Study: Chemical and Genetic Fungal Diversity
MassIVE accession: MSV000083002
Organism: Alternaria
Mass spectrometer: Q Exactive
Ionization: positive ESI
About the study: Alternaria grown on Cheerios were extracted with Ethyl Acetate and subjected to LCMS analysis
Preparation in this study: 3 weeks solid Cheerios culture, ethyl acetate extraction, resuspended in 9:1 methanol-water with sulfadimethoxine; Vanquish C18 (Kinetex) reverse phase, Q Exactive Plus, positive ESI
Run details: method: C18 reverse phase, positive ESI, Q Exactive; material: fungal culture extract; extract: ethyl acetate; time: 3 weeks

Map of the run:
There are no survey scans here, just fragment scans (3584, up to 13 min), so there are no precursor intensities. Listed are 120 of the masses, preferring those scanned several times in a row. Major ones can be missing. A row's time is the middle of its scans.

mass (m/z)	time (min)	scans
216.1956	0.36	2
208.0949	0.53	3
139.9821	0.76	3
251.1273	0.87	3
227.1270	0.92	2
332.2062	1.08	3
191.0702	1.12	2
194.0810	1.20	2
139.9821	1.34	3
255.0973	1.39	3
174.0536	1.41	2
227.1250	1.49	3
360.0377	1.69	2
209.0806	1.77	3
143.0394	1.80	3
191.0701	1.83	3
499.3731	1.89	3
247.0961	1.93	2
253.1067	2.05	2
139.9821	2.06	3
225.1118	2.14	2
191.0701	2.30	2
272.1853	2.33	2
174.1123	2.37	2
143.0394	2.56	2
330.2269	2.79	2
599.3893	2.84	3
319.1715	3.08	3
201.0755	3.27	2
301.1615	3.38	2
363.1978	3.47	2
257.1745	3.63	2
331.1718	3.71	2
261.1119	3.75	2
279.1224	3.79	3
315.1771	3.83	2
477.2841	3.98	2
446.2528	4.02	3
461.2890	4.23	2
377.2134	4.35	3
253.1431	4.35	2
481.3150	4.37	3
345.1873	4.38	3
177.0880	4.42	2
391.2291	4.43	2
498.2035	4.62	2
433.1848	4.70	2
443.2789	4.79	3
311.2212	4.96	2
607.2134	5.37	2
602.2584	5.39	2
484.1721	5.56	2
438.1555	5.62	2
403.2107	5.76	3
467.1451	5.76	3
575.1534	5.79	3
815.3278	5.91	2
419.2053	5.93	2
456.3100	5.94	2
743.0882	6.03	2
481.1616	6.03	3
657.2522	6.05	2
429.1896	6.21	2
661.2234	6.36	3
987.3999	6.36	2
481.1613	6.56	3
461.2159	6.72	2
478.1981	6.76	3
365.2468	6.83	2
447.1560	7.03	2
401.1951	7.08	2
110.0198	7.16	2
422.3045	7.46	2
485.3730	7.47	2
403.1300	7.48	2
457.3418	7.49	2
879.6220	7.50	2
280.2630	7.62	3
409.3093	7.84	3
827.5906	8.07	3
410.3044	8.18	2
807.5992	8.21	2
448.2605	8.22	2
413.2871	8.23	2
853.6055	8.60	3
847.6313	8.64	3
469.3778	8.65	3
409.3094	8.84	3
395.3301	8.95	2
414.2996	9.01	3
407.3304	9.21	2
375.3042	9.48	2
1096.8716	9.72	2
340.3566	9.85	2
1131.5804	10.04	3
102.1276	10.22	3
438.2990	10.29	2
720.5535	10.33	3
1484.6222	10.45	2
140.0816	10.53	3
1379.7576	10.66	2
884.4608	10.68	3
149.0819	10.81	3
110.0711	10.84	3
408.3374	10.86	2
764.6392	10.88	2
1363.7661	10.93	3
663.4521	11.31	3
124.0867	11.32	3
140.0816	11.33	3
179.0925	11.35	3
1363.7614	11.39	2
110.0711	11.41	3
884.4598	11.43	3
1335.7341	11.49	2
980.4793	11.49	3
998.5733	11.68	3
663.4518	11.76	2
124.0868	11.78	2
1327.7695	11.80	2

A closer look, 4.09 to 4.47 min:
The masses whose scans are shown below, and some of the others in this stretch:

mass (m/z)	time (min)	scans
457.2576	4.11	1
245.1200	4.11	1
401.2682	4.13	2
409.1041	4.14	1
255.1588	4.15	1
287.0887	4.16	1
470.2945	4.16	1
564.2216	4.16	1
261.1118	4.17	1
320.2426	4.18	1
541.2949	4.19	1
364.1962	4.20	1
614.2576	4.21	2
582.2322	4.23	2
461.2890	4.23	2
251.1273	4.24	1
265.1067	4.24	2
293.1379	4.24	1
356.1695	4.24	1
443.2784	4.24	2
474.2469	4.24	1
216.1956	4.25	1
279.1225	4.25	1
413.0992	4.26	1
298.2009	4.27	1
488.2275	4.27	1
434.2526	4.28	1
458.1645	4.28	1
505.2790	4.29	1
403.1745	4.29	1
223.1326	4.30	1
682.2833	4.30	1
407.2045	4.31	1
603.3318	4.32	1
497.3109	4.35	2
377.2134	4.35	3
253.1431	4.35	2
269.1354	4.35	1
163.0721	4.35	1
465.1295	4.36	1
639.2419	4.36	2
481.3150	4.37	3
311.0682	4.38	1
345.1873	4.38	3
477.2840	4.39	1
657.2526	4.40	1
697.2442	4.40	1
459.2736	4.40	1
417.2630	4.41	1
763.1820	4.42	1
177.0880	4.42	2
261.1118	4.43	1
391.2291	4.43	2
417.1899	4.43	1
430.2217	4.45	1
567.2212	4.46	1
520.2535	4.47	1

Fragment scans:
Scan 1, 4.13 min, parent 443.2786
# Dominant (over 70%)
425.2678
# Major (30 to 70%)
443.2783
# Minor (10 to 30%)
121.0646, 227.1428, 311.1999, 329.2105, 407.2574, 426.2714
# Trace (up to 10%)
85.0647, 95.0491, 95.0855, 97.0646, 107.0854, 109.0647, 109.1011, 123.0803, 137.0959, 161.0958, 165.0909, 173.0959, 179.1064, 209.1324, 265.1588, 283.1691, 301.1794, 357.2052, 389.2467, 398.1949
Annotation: The ion is C27H39O5+.
Peak formulas, by exact mass: 443.2783 precursor; 425.2678 C27H37O4+ (H2O lost); 407.2574 C27H35O3+ (2 H2O lost); 389.2467 C27H33O2+ (3 H2O lost); 357.2052 C22H29O4+ (C5H10O lost); 329.2105 C21H29O3+; 311.1999 C21H27O2+; 283.1691 C19H23O2+; 227.1428 C16H19O+; 209.1324 C16H17+; 179.1064 C11H15O2+; 165.0909 C10H13O2+; 161.0958 C11H13O+; 137.0959 C9H13O+; 123.0803 C8H11O+; 121.0646 C8H9O+; 109.0647 C7H9O+; 95.0855 C7H11+; 95.0491 C6H7O+

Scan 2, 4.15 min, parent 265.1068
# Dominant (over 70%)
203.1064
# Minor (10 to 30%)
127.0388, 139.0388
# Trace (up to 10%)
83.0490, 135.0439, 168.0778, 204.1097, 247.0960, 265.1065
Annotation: Ion C14H17O5+, likely [M+H]+ of C14H16O5; structure open.
Peak formulas, by exact mass: 265.1065 precursor; 247.0960 C14H15O4+ (H2O lost); 203.1064 C13H15O2+ (CH2O3 lost); 139.0388 C7H7O3+; 127.0388 C6H7O3+; 83.0490 C5H7O+
Chance of each structure for C14H16O5 [M+H]+: 24% Infectopyrone, COc1cc(C(C)=CC(C)=CC(=O)O)oc(=O)c1C; 9% COc1cc(C(C)C2OC(=O)C=C2C)oc(=O)c1C; 67% not listed

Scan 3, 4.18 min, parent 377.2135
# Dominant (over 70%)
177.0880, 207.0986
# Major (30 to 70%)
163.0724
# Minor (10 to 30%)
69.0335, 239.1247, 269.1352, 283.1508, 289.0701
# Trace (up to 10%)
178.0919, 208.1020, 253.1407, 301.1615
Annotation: Level 3: C14H28N6O6 | [M+H]+ | COCN(CO)c1nc(N(COC)COC)nc(N(COC)COC)n1 or isomer.
Peak formulas, by exact mass: 301.1615 C11H21N6O4+ (C3H8O2 lost); 283.1508 C11H19N6O3+; 207.0986 C8H11N6O+; 177.0880 C7H9N6+; 163.0724 C6H7N6+

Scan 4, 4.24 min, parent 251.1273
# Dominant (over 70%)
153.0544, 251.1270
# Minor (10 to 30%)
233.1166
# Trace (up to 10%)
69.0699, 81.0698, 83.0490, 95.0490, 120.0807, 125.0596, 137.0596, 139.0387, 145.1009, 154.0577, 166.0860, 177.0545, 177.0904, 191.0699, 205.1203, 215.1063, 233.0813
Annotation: The ion is C14H19O4+.
Peak formulas, by exact mass: 251.1270 precursor; 233.1166 C14H17O3+ (H2O lost); 191.0699 C11H11O3+ (C3H8O lost); 177.0545 C10H9O3+ (C4H10O lost); 153.0544 C8H9O3+ (C6H10O lost); 139.0387 C7H7O3+; 137.0596 C8H9O2+; 95.0490 C6H7O+; 81.0698 C6H9+; 69.0699 C5H9+

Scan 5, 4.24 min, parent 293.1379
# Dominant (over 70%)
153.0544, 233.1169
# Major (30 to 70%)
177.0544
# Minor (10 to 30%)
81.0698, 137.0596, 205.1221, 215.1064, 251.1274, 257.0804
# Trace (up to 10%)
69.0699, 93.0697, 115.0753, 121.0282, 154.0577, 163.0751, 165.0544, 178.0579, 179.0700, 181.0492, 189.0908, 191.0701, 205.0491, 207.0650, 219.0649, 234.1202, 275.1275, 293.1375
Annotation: The ion is C16H21O5+.
Peak formulas, by exact mass: 293.1375 precursor; 275.1275 C16H19O4+ (H2O lost); 251.1274 C14H19O4+ (C2H2O lost); 233.1169 C14H17O3+ (C2H4O2 lost); 219.0649 C12H11O4+ (C4H10O lost); 215.1064 C14H15O2+ (C2H6O3 lost); 205.1221 C13H17O2+ (C3H4O3 lost); 191.0701 C11H11O3+; 181.0492 C9H9O4+; 179.0700 C10H11O3+; 177.0544 C10H9O3+; 165.0544 C9H9O3+; 163.0751 C10H11O2+; 153.0544 C8H9O3+; 137.0596 C8H9O2+; 121.0282 C7H5O2+; 93.0697 C7H9+; 81.0698 C6H9+; 69.0699 C5H9+

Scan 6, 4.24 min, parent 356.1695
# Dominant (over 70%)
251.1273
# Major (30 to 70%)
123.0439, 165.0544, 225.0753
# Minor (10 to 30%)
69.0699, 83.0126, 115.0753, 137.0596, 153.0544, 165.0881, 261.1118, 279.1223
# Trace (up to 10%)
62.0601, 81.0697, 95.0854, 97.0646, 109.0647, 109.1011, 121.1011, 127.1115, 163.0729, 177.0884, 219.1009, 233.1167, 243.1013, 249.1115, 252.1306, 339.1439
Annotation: Ion C17H26NO7+, likely [M+NH4]+ of C17H22O7; structure open.
Peak formulas, by exact mass: 339.1439 C17H23O7+ (NH3 lost); 279.1223 C15H19O5+ (C2H7NO2 lost); 261.1118 C15H17O4+; 251.1273 C14H19O4+; 249.1115 C14H17O4+; 243.1013 C15H15O3+; 233.1167 C14H17O3+; 225.0753 C11H13O5+; 219.1009 C13H15O3+; 165.0544 C9H9O3+; 153.0544 C8H9O3+; 137.0596 C8H9O2+; 127.1115 C8H15O+; 123.0439 C7H7O2+; 121.1011 C9H13+; 115.0753 C6H11O2+; 109.1011 C8H13+; 109.0647 C7H9O+; 97.0646 C6H9O+; 95.0854 C7H11+; 83.0126 C4H3O2+; 81.0697 C6H9+; 69.0699 C5H9+

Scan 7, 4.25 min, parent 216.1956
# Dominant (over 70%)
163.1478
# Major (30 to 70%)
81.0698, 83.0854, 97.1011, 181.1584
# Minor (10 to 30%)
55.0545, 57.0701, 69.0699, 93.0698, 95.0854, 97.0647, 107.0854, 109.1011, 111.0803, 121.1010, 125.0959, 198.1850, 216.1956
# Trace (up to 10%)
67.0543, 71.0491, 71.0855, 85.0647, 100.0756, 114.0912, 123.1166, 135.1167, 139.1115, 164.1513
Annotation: The ion is C12H26NO2+. Class: Fatty Acyls.
Peak formulas, by exact mass: 216.1956 precursor; 198.1850 C12H24NO+ (H2O lost); 181.1584 C12H21O+ (H2O + NH3 lost); 163.1478 C12H19+ (2 H2O + NH3 lost); 139.1115 C9H15O+; 135.1167 C10H15+; 123.1166 C9H15+; 121.1010 C9H13+; 114.0912 C6H12NO+; 111.0803 C7H11O+; 109.1011 C8H13+; 107.0854 C8H11+; 100.0756 C5H10NO+; 97.1011 C7H13+; 97.0647 C6H9O+; 95.0854 C7H11+; 93.0698 C7H9+; 85.0647 C5H9O+; 83.0854 C6H11+; 81.0698 C6H9+; 71.0855 C5H11+; 71.0491 C4H7O+; 69.0699 C5H9+; 67.0543 C5H7+; 57.0701 C4H9+; 55.0545 C4H7+

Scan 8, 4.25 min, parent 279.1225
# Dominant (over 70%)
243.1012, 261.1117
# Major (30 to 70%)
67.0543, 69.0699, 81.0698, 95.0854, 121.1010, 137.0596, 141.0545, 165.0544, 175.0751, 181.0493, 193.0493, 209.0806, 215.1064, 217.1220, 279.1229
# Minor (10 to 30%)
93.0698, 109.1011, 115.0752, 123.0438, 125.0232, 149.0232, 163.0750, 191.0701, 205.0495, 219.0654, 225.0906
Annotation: The ion is C15H19O5+.
Peak formulas, by exact mass: 279.1229 precursor; 261.1117 C15H17O4+ (H2O lost); 243.1012 C15H15O3+ (2 H2O lost); 225.0906 C15H13O2+ (3 H2O lost); 219.0654 C12H11O4+ (C3H8O lost); 217.1220 C14H17O2+ (CH2O3 lost); 215.1064 C14H15O2+ (CH2O2 + H2O lost); 209.0806 C11H13O4+ (C4H6O lost); 205.0495 C11H9O4+ (C4H10O lost); 193.0493 C10H9O4+ (C5H10O lost); 191.0701 C11H11O3+ (C4H8O2 lost); 181.0493 C9H9O4+ (C6H10O lost); 175.0751 C11H11O2+; 165.0544 C9H9O3+; 163.0750 C10H11O2+; 149.0232 C8H5O3+; 141.0545 C7H9O3+; 137.0596 C8H9O2+; 125.0232 C6H5O3+; 123.0438 C7H7O2+; 121.1010 C9H13+; 115.0752 C6H11O2+; 109.1011 C8H13+; 95.0854 C7H11+; 93.0698 C7H9+; 81.0698 C6H9+; 69.0699 C5H9+; 67.0543 C5H7+

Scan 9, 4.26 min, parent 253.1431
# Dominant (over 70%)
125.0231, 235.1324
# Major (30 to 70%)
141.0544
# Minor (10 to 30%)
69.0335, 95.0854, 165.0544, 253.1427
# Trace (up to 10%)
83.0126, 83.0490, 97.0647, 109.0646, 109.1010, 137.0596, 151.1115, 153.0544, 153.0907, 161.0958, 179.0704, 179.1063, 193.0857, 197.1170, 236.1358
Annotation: The ion is C14H21O4+.
Peak formulas, by exact mass: 253.1427 precursor; 235.1324 C14H19O3+ (H2O lost); 197.1170 C11H17O3+ (C3H4O lost); 193.0857 C11H13O3+ (C3H8O lost); 179.1063 C11H15O2+ (C3H6O2 lost); 165.0544 C9H9O3+ (C5H12O lost); 153.0907 C9H13O2+; 153.0544 C8H9O3+; 151.1115 C10H15O+; 141.0544 C7H9O3+; 125.0231 C6H5O3+; 97.0647 C6H9O+; 95.0854 C7H11+; 83.0490 C5H7O+; 83.0126 C4H3O2+; 69.0335 C4H5O+

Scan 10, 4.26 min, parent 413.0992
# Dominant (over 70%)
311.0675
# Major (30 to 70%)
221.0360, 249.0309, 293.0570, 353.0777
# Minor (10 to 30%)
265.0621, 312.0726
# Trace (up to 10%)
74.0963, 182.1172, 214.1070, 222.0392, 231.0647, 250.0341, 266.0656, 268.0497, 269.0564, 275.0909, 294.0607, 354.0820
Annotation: Ion C19H22ClO8+, likely [M+H]+ of C19H21ClO8; structure open.
Peak formulas, by exact mass: 353.0777 C17H18ClO6+ (C2H4O2 lost); 311.0675 C15H16ClO5+; 293.0570 C15H14ClO4+; 275.0909 C15H15O5+; 265.0621 C14H14ClO3+; 249.0309 C13H10ClO3+; 231.0647 C13H11O4+; 221.0360 C12H10ClO2+

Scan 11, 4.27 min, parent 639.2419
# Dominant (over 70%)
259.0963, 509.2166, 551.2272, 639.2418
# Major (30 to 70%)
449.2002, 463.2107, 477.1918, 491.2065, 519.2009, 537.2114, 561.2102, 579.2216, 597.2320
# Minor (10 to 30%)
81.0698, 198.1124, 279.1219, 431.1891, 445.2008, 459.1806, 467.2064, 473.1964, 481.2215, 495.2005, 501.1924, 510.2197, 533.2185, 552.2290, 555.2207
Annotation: [M+H]+ of C34H38O12; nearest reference CC(=O)OC1(C)C(=O)C2=COC3(C=C2C(=C2C(=O)C(C)(OC(C)=O)C(=O)C4=COC5(CCCC(C)O5)CC42)C1=O)CCCC(C)O3, or a close isomer.
Peak formulas, by exact mass: 639.2418 precursor; 597.2320 C32H37O11+ (C2H2O lost); 579.2216 C32H35O10+ (C2H4O2 lost); 561.2102 C32H33O9+ (C2H6O3 lost); 555.2207 C30H35O10+ (C4H4O2 lost); 551.2272 C31H35O9+ (C3H4O3 lost); 537.2114 C30H33O9+; 519.2009 C30H31O8+; 509.2166 C29H33O8+; 495.2005 C28H31O8+; 491.2065 C29H31O7+; 477.1918 C28H29O7+; 473.1964 C29H29O6+; 467.2064 C27H31O7+; 463.2107 C28H31O6+; 259.0963 C15H15O4+; 81.0698 C6H9+

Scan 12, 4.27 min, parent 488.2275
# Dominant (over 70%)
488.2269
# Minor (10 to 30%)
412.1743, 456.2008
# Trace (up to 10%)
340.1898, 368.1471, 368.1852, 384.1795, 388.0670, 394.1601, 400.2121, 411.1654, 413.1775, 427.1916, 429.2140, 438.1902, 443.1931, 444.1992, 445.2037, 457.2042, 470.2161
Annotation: Tentative composition C26H34NO8+.
Peak formulas, by exact mass: 488.2269 precursor; 470.2161 C26H32NO7+ (H2O lost); 456.2008 C25H30NO7+ (CH4O lost); 444.1992 C24H30NO7+ (C2H4O lost); 438.1902 C25H28NO6+; 412.1743 C23H26NO6+ (C3H8O2 lost); 400.2121 C23H30NO5+ (C3H4O3 lost); 384.1795 C22H26NO5+; 368.1852 C22H26NO4+; 368.1471 C21H22NO5+; 340.1898 C21H26NO3+

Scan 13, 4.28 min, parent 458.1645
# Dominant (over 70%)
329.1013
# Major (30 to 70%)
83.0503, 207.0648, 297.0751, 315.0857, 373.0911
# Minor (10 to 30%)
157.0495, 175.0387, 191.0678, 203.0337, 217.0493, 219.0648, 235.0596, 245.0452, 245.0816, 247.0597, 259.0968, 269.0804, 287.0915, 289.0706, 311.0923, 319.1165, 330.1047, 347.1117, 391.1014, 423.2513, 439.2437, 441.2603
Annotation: Ion C20H28NO11+, likely [M+NH4]+ of C20H24O11; structure open.
Peak formulas, by exact mass: 391.1014 C19H19O9+; 373.0911 C19H17O8+; 347.1117 C18H19O7+; 329.1013 C18H17O6+; 319.1165 C17H19O6+; 315.0857 C17H15O6+; 311.0923 C18H15O5+; 297.0751 C17H13O5+; 259.0968 C15H15O4+; 247.0597 C13H11O5+; 245.0816 C14H13O4+; 245.0452 C13H9O5+; 235.0596 C12H11O5+; 219.0648 C12H11O4+; 217.0493 C12H9O4+; 207.0648 C11H11O4+; 203.0337 C11H7O4+; 175.0387 C10H7O3+; 157.0495 C7H9O4+

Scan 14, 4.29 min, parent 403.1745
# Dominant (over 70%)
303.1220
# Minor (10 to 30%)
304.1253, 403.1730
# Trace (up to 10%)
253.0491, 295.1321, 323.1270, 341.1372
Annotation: Ion C22H27O7+, likely [M+H]+ of C22H26O7; structure open.
Peak formulas, by exact mass: 403.1730 precursor; 323.1270 C20H19O4+; 303.1220 C17H19O5+; 295.1321 C19H19O3+

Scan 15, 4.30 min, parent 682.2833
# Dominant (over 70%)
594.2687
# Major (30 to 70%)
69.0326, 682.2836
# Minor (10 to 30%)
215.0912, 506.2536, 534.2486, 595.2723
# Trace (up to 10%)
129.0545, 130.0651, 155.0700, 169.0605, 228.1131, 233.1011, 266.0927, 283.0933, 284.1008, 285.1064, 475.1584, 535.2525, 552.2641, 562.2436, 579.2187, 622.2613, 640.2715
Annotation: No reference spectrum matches. No formula scored well. Losses from the precursor: C6H8O6 to 506.2536. By mass alone: 155.0700 C8H11O3+.

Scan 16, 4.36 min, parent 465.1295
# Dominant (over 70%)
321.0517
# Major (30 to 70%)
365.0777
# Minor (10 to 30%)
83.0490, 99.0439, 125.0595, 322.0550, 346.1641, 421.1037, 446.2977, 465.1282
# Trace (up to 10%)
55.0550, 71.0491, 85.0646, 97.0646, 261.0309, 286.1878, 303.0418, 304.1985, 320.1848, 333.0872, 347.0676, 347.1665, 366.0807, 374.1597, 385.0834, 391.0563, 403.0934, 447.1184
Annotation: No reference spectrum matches. Formula candidates: C19H26N2NaO8S+ 0.18. By mass alone: 125.0595 C7H9O2+, 99.0439 C5H7O2+, 97.0646 C6H9O+, 83.0490 C5H7O+, 71.0491 C4H7O+.

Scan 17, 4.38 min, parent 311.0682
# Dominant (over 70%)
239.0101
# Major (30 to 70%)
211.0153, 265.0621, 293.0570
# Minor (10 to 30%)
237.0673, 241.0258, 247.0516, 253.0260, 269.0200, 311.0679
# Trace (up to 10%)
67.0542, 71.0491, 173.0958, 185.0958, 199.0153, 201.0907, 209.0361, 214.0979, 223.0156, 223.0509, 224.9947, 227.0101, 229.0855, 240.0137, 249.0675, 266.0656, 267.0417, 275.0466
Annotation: Level 3: related to the [M+H-H2O]+ ion of 3-(2,4-dihydroxypentyl)-8-hydroxy-6-methoxyisochromen-1-one, COc1cc(O)c2c(=O)oc(CC(O)CC(C)O)cc2c1, with +Cl -H (+33.9610 Da). Ion formula C15H16ClO5+. Probably a chlorinated form; the site is not known. Treat the relationship as a lead only.
Peak formulas, by exact mass: 311.0679 precursor; 293.0570 C15H14ClO4+ (H2O lost); 275.0466 C15H12ClO3+ (2 H2O lost); 269.0200 C12H10ClO5+ (C3H6 lost); 267.0417 C13H12ClO4+ (C2H4O lost); 265.0621 C14H14ClO3+ (CH2O2 lost); 253.0260 C12H10ClO4+ (C3H6O lost); 249.0675 C14H14ClO2+ (CH2O3 lost); 247.0516 C14H12ClO2+ (CH2O2 + H2O lost); 241.0258 C11H10ClO4+ (C4H6O lost); 239.0101 C11H8ClO4+ (C4H8O lost); 237.0673 C13H14ClO2+ (C2H2O3 lost); 227.0101 C10H8ClO4+ (C5H8O lost); 224.9947 C10H6ClO4+ (C5H10O lost); 223.0509 C12H12ClO2+ (C3H4O3 lost); 223.0156 C11H8ClO3+ (C4H8O2 lost); 211.0153 C10H8ClO3+; 209.0361 C11H10ClO2+; 199.0153 C9H8ClO3+; 185.0958 C13H13O+; 71.0491 C4H7O+; 67.0542 C5H7+

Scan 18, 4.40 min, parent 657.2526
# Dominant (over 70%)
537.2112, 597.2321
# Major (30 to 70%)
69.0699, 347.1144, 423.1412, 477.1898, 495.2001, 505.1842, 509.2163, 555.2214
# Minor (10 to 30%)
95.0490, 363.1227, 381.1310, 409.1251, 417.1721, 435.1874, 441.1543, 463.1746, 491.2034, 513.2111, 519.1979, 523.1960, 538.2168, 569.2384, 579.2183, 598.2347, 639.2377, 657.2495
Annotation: Ion C34H41O13+, likely [M+H]+ of C34H40O13; structure open.
Peak formulas, by exact mass: 657.2495 precursor; 597.2321 C32H37O11+ (C2H4O2 lost); 569.2384 C31H37O10+ (C3H4O3 lost); 555.2214 C30H35O10+; 537.2112 C30H33O9+; 523.1960 C29H31O9+; 513.2111 C28H33O9+; 509.2163 C29H33O8+; 505.1842 C29H29O8+; 495.2001 C28H31O8+; 477.1898 C28H29O7+; 463.1746 C27H27O7+; 441.1543 C24H25O8+; 363.1227 C22H19O5+; 95.0490 C6H7O+; 69.0699 C5H9+

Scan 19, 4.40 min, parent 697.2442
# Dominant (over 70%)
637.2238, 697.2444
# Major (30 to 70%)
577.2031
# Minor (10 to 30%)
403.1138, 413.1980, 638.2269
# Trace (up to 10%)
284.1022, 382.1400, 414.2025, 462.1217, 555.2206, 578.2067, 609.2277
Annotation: Ion C34H42NaO14+, likely [M+Na]+ of C34H42O14; structure open.
Peak formulas, by exact mass: 697.2444 precursor; 637.2238 C32H38NaO12+ (C2H4O2 lost); 577.2031 C30H34NaO10+; 403.1138 C22H20NaO6+

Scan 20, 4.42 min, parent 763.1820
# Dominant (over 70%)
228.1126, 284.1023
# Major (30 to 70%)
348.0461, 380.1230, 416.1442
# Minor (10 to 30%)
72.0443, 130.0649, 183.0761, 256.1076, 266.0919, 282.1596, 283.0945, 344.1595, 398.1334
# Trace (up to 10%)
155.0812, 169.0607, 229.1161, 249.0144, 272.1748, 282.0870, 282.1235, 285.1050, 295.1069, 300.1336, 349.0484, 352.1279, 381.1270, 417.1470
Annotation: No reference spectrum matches. No formula scored well. By mass alone: 169.0607 C7H9N2O3+, 155.0812 C7H11N2O2+, 130.0649 C9H8N+, 72.0443 C3H6NO+.

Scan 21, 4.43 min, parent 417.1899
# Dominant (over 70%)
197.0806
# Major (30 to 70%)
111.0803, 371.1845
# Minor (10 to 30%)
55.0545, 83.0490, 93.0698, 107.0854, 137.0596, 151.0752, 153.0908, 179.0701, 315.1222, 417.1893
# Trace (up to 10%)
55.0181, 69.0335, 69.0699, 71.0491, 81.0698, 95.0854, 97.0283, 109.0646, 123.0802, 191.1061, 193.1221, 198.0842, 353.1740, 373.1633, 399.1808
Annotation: Ion C23H29O7+, likely [M+H]+ of C23H28O7; structure open.
Peak formulas, by exact mass: 417.1893 precursor; 399.1808 C23H27O6+ (H2O lost); 373.1633 C21H25O6+ (C2H4O lost); 371.1845 C22H27O5+ (CH2O2 lost); 353.1740 C22H25O4+ (CH2O2 + H2O lost); 315.1222 C18H19O5+; 197.0806 C10H13O4+; 193.1221 C12H17O2+; 191.1061 C12H15O2+; 179.0701 C10H11O3+; 153.0908 C9H13O2+; 151.0752 C9H11O2+; 137.0596 C8H9O2+; 123.0802 C8H11O+; 111.0803 C7H11O+; 109.0646 C7H9O+; 107.0854 C8H11+; 97.0283 C5H5O2+; 95.0854 C7H11+; 93.0698 C7H9+; 83.0490 C5H7O+; 81.0698 C6H9+; 71.0491 C4H7O+; 69.0699 C5H9+; 69.0335 C4H5O+; 55.0545 C4H7+; 55.0181 C3H3O+

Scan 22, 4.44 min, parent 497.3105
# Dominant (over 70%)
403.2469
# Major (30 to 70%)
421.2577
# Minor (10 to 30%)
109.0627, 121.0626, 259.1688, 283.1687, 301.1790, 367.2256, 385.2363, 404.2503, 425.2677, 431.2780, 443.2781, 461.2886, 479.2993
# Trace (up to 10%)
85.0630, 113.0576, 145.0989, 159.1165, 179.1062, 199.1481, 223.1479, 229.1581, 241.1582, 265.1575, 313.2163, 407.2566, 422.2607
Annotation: The ion is C27H45O8+.
Peak formulas, by exact mass: 479.2993 C27H43O7+ (H2O lost); 461.2886 C27H41O6+ (2 H2O lost); 443.2781 C27H39O5+ (3 H2O lost); 431.2780 C26H39O5+; 425.2677 C27H37O4+; 421.2577 C24H37O6+ (C3H8O2 lost); 407.2566 C27H35O3+; 403.2469 C24H35O5+; 385.2363 C24H33O4+; 367.2256 C24H31O3+; 265.1575 C19H21O+; 259.1688 C17H23O2+; 241.1582 C17H21O+; 229.1581 C16H21O+; 223.1479 C17H19+; 199.1481 C15H19+; 179.1062 C11H15O2+; 159.1165 C12H15+

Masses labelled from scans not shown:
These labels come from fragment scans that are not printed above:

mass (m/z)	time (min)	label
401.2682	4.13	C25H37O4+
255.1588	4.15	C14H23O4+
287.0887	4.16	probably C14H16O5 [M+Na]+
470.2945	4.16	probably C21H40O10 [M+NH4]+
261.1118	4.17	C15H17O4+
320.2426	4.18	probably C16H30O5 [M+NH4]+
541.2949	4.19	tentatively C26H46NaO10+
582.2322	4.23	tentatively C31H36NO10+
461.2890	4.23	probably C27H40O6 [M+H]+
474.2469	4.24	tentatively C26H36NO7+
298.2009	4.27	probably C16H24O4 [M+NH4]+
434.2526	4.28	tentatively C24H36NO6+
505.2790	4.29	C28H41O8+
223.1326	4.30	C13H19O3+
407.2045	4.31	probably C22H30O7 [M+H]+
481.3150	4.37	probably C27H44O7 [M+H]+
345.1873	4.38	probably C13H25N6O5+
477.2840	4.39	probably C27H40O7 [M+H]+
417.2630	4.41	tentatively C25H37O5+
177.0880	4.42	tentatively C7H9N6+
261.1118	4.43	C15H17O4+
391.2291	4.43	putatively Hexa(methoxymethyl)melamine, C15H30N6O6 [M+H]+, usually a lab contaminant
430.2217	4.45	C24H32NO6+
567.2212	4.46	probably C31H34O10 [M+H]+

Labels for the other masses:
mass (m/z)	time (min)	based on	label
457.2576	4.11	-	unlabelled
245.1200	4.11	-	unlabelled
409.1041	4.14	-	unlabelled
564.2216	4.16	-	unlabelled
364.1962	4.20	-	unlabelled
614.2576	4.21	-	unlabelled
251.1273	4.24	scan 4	C14H19O4+
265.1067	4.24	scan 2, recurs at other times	probably C14H16O5 [M+H]+ (perhaps background, or a peak's tail)
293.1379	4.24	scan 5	C16H21O5+
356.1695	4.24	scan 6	probably C17H22O7 [M+NH4]+
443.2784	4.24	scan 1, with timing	probably [M+H-H2O]+ of the molecule that gives 461.2890 (C27H40O6)
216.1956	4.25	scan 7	C12H26NO2+
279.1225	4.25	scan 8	C15H19O5+
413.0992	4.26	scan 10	probably C19H21ClO8 [M+H]+
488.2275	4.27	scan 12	tentatively C26H34NO8+
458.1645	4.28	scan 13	probably C20H24O11 [M+NH4]+
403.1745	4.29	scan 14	probably C22H26O7 [M+H]+
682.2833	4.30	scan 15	unlabelled
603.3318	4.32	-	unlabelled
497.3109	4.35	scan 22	C27H45O8+
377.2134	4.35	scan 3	tentatively COCN(CO)c1nc(N(COC)COC)nc(N(COC)COC)n1 or an isomer, C14H28N6O6 [M+H]+, usually a lab contaminant
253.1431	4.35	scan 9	C14H21O4+
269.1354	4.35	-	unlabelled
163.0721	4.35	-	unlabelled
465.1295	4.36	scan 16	unlabelled
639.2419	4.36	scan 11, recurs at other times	tentatively CC(=O)OC1(C)C(=O)C2=COC3(C=C2C(=C2C(=O)C(C)(OC(C)=O)C(=O)C4=COC5(CCCC(C)O5)CC42)C1=O)CCCC(C)O3 or an isomer, C34H38O12 [M+H]+ (perhaps background, or a peak's tail)
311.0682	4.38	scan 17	C15H16ClO5+
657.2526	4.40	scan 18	probably C34H40O13 [M+H]+
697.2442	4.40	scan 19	probably C34H42O14 [M+Na]+
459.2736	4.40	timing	probably [M+H-H2O]+ of the molecule that gives 477.2840 (C27H40O7)
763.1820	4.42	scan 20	unlabelled
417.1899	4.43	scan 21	probably C23H28O7 [M+H]+
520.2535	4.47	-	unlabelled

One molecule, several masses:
- At 4.23 min, 2 masses probably come from one molecule, C27H40O6: 461.2890 [M+H]+ and 443.2784 [M+H-H2O]+.
- At 4.39 min, 2 masses probably come from one molecule, C27H40O7: 477.2840 [M+H]+ and 459.2736 [M+H-H2O]+.